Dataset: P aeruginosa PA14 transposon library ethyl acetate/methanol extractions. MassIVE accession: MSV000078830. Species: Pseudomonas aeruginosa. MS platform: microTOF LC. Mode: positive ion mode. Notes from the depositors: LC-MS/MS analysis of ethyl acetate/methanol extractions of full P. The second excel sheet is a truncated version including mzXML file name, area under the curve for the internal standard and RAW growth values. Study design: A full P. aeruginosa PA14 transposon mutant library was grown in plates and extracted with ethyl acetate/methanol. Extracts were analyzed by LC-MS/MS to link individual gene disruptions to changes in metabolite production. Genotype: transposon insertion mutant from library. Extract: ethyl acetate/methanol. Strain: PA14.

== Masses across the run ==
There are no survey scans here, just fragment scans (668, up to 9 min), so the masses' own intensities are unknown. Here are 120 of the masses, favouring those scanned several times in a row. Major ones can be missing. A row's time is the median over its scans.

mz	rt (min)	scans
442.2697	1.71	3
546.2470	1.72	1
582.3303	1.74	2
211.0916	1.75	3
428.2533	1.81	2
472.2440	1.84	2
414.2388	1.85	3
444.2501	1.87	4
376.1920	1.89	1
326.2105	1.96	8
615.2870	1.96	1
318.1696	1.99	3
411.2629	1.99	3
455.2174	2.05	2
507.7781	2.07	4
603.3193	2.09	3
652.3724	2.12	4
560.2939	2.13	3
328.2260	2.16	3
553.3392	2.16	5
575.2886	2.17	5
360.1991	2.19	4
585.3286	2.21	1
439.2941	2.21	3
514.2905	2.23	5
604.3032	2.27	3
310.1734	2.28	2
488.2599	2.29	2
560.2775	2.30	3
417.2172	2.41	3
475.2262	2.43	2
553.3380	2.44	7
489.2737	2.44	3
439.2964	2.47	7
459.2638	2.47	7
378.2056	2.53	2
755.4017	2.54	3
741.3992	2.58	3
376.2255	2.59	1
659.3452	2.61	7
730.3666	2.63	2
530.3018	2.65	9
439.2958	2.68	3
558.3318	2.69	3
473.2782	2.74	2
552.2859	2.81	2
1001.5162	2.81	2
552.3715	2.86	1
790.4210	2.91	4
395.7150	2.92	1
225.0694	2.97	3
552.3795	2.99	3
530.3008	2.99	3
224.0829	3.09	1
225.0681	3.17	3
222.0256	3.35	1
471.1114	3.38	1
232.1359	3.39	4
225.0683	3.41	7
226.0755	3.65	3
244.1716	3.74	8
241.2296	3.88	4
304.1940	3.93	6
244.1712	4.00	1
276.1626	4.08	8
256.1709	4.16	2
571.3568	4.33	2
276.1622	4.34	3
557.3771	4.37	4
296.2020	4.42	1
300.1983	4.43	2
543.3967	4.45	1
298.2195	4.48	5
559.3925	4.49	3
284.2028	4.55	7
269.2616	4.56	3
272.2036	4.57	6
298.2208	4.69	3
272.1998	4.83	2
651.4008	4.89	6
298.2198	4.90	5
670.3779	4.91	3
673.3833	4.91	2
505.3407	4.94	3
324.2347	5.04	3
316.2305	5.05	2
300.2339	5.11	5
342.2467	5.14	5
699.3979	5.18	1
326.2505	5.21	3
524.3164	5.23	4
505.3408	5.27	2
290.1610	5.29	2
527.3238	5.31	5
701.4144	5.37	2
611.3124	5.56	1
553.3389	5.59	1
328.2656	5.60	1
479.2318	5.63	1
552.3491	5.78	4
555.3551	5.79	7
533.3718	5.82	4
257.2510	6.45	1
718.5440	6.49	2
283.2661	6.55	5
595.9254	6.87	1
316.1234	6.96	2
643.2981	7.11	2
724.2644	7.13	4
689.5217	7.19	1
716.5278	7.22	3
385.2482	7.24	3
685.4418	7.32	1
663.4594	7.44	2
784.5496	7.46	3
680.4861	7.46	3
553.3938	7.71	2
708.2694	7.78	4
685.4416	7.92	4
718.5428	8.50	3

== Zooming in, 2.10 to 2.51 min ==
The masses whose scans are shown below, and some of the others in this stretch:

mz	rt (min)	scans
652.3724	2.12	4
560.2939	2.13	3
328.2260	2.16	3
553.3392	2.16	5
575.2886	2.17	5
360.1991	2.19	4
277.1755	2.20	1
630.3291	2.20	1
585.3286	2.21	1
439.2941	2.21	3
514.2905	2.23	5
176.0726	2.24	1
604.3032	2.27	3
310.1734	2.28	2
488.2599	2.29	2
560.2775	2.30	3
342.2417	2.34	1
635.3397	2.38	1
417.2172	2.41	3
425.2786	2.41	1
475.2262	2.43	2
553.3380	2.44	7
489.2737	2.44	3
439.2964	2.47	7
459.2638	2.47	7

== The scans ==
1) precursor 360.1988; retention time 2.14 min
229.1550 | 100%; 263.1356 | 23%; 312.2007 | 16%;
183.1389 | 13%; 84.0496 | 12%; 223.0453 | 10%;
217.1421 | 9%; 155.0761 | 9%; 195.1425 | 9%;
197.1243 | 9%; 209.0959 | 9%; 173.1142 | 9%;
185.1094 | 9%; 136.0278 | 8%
Best ion formula, uncertain: C16H30N3O4S+. A better scan would help confirm this.
Candidates for C16H29N3O4S [M+H]+, with the chance of each:
  24% Met-Pro-Ile, CCC(C)C(NC(=O)C1CCCN1C(=O)C(N)CCSC)C(=O)O
  7% Met-Pro-Leu, CSCCC(N)C(=O)N1CCCC1C(=O)NC(CC(C)C)C(=O)O
  69% other

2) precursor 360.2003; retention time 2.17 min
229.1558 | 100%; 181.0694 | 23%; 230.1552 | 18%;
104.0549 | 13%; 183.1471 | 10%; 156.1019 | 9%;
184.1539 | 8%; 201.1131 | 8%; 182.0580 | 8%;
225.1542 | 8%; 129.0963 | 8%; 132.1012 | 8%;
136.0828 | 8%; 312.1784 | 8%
Best ion formula, uncertain: C16H30N3O4S+. A better scan would help confirm this.
Candidates for C16H29N3O4S [M+H]+, with the chance of each:
  21% Met-Pro-Ile, CCC(C)C(NC(=O)C1CCCN1C(=O)C(N)CCSC)C(=O)O
  6% Met-Pro-Leu, CSCCC(N)C(=O)N1CCCC1C(=O)NC(CC(C)C)C(=O)O
  73% other

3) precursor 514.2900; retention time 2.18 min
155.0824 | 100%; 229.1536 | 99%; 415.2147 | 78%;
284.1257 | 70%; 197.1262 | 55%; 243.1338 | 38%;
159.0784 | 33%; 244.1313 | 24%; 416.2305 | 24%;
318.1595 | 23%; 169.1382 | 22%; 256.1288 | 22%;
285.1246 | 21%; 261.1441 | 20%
Likely formula C23H39N5O8 ([M+H]+, ion C23H40N5O8+). A better scan would help confirm this.

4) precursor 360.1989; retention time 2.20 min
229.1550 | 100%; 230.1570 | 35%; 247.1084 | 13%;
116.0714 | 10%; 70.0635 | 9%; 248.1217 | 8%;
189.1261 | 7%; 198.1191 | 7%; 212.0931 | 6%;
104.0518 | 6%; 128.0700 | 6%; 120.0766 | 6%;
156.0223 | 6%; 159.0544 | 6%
Best ion formula, uncertain: C16H30N3O4S+. A better scan would help confirm this.
Candidates for C16H29N3O4S [M+H]+, with the chance of each:
  22% Met-Pro-Ile, CCC(C)C(NC(=O)C1CCCN1C(=O)C(N)CCSC)C(=O)O
  9% Met-Pro-Leu, CSCCC(N)C(=O)N1CCCC1C(=O)NC(CC(C)C)C(=O)O
  3% CSCCC(N)C(=O)N1CCC(C(=O)NC(C(=O)O)C(C)C)CC1
  66% other

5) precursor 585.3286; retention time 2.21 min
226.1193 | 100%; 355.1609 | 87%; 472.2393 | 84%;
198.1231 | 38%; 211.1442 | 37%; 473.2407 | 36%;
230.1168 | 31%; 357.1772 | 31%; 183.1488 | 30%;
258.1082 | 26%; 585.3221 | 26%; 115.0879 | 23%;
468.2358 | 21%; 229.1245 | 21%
Likely formula C26H44N6O9 ([M+H]+, ion C26H45N6O9+). A better scan would help confirm this.

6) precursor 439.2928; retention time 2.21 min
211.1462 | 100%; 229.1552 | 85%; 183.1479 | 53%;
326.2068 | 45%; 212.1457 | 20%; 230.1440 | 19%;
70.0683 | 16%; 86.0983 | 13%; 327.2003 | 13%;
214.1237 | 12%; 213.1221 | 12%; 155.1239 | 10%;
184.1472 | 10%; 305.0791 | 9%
Best ion formula, uncertain: C22H39N4O5+.
Candidates for C22H38N4O5 [M+H]+, with the chance of each:
  6% CC(C)CC(N)C(=O)N1CCCC1C(=O)N1CCCC1C(=O)NC(CC(C)C)C(=O)O
  4% CCC(C)C(N)C(=O)N1CCCC1C(=O)N1CCCC1C(=O)NC(C(=O)O)C(C)CC (in silico)
  90% other

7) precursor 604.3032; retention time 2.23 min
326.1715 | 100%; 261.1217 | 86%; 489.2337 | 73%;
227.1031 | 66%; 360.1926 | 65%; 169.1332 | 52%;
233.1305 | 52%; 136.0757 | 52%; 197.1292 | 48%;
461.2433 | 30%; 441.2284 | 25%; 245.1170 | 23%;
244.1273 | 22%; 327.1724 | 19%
Likely formula C29H41N5O9 ([M+H]+, ion C29H42N5O9+). A better scan would help confirm this.
Candidates for C29H41N5O9 [M+H]+, with the chance of each:
  37% beta-casochemotide-1, CC(C)C(NC(=O)C1CCCN1C(=O)C(N)Cc1ccc(O)cc1)C(=O)NC(CCC(=O)O)C(=O)N1CCCC1C(=O)O
  63% other

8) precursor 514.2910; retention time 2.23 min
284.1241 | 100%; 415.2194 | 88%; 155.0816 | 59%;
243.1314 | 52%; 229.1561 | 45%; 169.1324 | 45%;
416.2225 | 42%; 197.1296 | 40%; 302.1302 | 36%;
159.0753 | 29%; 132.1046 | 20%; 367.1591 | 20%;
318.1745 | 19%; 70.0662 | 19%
Fragment formulas: 415.2194 C18H31N4O7+, 284.1241 C12H18N3O5+. Likely formula C23H39N5O8 ([M+H]+, ion C23H40N5O8+).

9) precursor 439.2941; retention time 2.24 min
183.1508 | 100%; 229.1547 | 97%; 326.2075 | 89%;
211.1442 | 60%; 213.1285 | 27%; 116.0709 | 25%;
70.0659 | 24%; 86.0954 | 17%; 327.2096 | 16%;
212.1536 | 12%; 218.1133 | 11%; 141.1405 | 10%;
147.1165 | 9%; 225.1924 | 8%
Likely formula C22H38N4O5 ([M+H]+, ion C22H39N4O5+). A better scan would help confirm this.
Candidates for C22H38N4O5 [M+H]+, with the chance of each:
  6% CCC(C)C(N)C(=O)N1CCCC1C(=O)NC(CC(C)C)C(=O)N1CCCC1C(=O)O (in silico)
  6% CC(C)CC(N)C(=O)N1CCCC1C(=O)NC(CC(C)C)C(=O)N1CCCC1C(=O)O (in silico)
  4% CCC(C)C(NC(=O)C1CCCN1C(=O)C(N)CC(C)C)C(=O)N1CCCC1C(=O)O (in silico)
  84% other

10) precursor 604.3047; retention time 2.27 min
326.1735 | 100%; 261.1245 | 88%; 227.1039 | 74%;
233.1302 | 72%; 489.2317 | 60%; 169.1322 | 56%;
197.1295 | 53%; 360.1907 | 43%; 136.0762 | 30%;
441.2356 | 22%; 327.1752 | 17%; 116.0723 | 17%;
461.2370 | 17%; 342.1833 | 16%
Likely formula C29H41N5O9 ([M+H]+, ion C29H42N5O9+). Likely class: Polypeptides. A better scan would help confirm this.
Candidates for C29H41N5O9 [M+H]+, with the chance of each:
  37% beta-casochemotide-1, CC(C)C(NC(=O)C1CCCN1C(=O)C(N)Cc1ccc(O)cc1)C(=O)NC(CCC(=O)O)C(=O)N1CCCC1C(=O)O
  63% other

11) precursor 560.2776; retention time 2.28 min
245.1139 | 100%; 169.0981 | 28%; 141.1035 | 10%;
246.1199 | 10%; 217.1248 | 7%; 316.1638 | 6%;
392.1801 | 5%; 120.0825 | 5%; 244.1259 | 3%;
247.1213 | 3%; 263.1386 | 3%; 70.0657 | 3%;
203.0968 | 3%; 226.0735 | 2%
[M+H]+ of C27H37N5O8; probably CC(N)C(=O)N1CCCC1C(=O)NC(Cc1ccccc1)C(=O)N1CCCC1C(=O)NC(CCC(=O)O)C(=O)O or a near isomer.

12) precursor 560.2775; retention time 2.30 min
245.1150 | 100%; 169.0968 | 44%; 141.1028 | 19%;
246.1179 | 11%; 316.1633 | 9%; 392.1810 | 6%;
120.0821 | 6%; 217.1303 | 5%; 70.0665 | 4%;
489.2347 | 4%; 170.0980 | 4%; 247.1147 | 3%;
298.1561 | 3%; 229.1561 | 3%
[M+H]+ of C27H37N5O8; probably CC(N)C(=O)N1CCCC1C(=O)NC(Cc1ccccc1)C(=O)N1CCCC1C(=O)NC(CCC(=O)O)C(=O)O or a near isomer. Likely class: Polypeptides.

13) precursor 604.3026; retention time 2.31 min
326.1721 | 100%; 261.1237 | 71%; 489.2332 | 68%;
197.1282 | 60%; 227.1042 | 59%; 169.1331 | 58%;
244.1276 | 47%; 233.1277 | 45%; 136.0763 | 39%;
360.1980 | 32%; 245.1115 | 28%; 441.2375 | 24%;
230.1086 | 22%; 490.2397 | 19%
[M+H]+ of C29H41N5O9; a weak lead is beta-casochemotide-1, CC(C)C(NC(=O)C1CCCN1C(=O)C(N)Cc1ccc(O)cc1)C(=O)NC(CCC(=O)O)C(=O)N1CCCC1C(=O)O or something close to it. A better scan would help confirm this.
Candidates for C29H41N5O9 [M+H]+, with the chance of each:
  37% beta-casochemotide-1, CC(C)C(NC(=O)C1CCCN1C(=O)C(N)Cc1ccc(O)cc1)C(=O)NC(CCC(=O)O)C(=O)N1CCCC1C(=O)O
  63% other

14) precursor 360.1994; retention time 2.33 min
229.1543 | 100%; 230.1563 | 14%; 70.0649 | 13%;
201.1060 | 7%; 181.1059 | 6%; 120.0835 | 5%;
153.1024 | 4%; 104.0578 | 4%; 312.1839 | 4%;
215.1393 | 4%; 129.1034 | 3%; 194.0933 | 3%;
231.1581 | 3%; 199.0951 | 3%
Best ion formula, uncertain: C16H30N3O4S+. A better scan would help confirm this.
Candidates for C16H29N3O4S [M+H]+, with the chance of each:
  21% Met-Pro-Ile, CCC(C)C(NC(=O)C1CCCN1C(=O)C(N)CCSC)C(=O)O
  6% Met-Pro-Leu, CSCCC(N)C(=O)N1CCCC1C(=O)NC(CC(C)C)C(=O)O
  3% CSCCC(N)C(=O)N1CCC(C(=O)NC(C(=O)O)C(C)C)CC1
  70% other

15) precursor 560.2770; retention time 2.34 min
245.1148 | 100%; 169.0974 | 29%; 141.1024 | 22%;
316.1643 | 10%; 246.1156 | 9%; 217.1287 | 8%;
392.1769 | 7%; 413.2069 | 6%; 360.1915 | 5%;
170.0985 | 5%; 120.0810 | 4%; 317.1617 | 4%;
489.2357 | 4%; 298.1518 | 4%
Assigned ions: 217.1287 C8H17N4O3+, 169.0974 C8H13N2O2+, 141.1024 C7H13N2O+, 120.0810 C8H10N+. [M+H]+ of C27H37N5O8; probably CC(N)C(=O)N1CCCC1C(=O)NC(Cc1ccccc1)C(=O)N1CCCC1C(=O)NC(CCC(=O)O)C(=O)O or a near isomer.

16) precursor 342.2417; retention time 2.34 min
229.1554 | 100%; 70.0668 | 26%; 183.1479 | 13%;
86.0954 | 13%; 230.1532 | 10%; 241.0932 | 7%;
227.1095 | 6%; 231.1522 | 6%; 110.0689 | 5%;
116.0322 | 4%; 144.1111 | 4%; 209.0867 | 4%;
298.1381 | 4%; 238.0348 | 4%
[M+H]+ of C17H31N3O4; a weak lead is diprotin A, CCC(C)C(N)C(=O)N1CCCC1C(=O)NC(C(=O)O)C(C)CC or something close to it. A better scan would help confirm this.
Candidates for C17H31N3O4 [M+H]+, with the chance of each:
  26% diprotin A, CCC(C)C(N)C(=O)N1CCCC1C(=O)NC(C(=O)O)C(C)CC
  5% Ile-Pro-Leu, CCC(C)C(N)C(=O)N1CCCC1C(=O)NC(CC(C)C)C(=O)O
  69% other

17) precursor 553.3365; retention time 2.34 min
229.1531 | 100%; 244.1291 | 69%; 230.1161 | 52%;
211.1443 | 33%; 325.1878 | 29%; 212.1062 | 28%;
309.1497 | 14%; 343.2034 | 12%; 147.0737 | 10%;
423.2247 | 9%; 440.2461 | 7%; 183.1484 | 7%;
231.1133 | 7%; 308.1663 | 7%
Likely formula C26H44N6O7 ([M+H]+, ion C26H45N6O7+). A better scan would help confirm this.

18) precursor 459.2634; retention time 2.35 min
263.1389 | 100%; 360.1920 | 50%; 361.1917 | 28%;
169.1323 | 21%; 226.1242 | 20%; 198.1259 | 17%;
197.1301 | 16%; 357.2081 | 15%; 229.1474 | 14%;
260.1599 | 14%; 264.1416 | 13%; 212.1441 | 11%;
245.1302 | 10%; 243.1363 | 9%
Best ion formula, uncertain: C24H35N4O5+. A better scan would help confirm this.
Candidates for C24H34N4O5 [M+H]+, with the chance of each:
  8% CC(C)C(N)C(=O)N1CCCC1C(=O)N1CCCC1C(=O)NC(Cc1ccccc1)C(=O)O (in silico)
  5% CC(C)C(N)C(=O)N1CCCC1C(=O)NC(Cc1ccccc1)C(=O)N1CCCC1C(=O)O (in silico)
  87% other

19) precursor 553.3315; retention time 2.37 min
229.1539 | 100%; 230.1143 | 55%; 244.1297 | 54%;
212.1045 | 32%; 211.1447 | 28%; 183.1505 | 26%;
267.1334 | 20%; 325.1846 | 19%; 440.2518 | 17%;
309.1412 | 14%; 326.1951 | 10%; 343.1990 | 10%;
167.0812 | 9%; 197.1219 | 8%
Likely formula C26H44N6O7 ([M+H]+, ion C26H45N6O7+). A better scan would help confirm this.
Candidates for C26H44N6O7 [M+H]+, with the chance of each:
  27% CC(C)CC(N)C(=O)N1CCCC1C(=O)NC(C(=O)N1CCCC1C(=O)NC(CCC(N)=O)C(=O)O)C(C)C
  6% CCC(C)C(N)C(=O)N1CCCC1C(=O)NC(C(=O)N1CCCC1C(=O)NC(CCC(N)=O)C(=O)O)C(C)C (in silico)
  67% other

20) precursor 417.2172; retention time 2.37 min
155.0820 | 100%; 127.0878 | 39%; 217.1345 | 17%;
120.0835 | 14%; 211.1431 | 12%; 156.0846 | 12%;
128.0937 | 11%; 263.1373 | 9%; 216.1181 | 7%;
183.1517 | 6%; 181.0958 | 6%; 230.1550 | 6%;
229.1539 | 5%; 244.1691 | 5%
Likely formula C21H28N4O5 ([M+H]+, ion C21H29N4O5+). Likely class: Polypeptides. A better scan would help confirm this.
Candidates for C21H28N4O5 [M+H]+, with the chance of each:
  12% NCC(=O)N1CCCC1C(=O)NC(Cc1ccccc1)C(=O)N1CCCC1C(=O)O (in silico)
  88% other

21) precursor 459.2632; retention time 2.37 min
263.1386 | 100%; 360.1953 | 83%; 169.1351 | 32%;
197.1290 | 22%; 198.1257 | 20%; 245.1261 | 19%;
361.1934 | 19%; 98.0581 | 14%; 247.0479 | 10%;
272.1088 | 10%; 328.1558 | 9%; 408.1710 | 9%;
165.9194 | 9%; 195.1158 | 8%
Best ion formula, uncertain: C24H35N4O5+. A better scan would help confirm this.

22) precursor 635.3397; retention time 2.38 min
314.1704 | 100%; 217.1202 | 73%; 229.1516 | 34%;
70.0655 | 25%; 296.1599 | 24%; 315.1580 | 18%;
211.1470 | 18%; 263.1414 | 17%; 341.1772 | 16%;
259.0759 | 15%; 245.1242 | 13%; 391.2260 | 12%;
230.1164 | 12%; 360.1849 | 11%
Best ion formula, uncertain: C30H47N6O9+. A better scan would help confirm this.

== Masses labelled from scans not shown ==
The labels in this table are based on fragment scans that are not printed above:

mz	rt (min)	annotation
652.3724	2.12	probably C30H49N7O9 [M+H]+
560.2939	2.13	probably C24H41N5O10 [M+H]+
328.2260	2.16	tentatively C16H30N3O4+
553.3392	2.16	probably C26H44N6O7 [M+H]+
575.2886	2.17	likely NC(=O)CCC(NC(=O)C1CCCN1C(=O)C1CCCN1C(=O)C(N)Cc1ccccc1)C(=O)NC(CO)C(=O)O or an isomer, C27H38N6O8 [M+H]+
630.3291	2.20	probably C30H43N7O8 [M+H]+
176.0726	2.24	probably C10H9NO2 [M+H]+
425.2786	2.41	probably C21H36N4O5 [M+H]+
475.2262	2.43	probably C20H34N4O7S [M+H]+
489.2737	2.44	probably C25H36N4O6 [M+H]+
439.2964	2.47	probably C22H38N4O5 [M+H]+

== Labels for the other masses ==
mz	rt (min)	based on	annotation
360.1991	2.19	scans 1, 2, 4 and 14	tentatively C16H30N3O4S+
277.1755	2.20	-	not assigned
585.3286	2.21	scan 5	probably C26H44N6O9 [M+H]+
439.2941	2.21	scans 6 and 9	probably C22H38N4O5 [M+H]+
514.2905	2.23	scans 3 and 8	probably C23H39N5O8 [M+H]+
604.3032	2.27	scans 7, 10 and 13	tentatively beta-casochemotide-1 or an isomer, C29H41N5O9 [M+H]+
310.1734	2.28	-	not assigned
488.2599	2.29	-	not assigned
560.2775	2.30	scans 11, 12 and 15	likely CC(N)C(=O)N1CCCC1C(=O)NC(Cc1ccccc1)C(=O)N1CCCC1C(=O)NC(CCC(=O)O)C(=O)O or an isomer, C27H37N5O8 [M+H]+
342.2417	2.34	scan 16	tentatively diprotin A or an isomer, C17H31N3O4 [M+H]+
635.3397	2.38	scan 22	tentatively C30H47N6O9+
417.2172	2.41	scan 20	probably C21H28N4O5 [M+H]+
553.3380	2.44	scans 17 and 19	probably C26H44N6O7 [M+H]+
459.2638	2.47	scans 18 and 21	tentatively C24H35N4O5+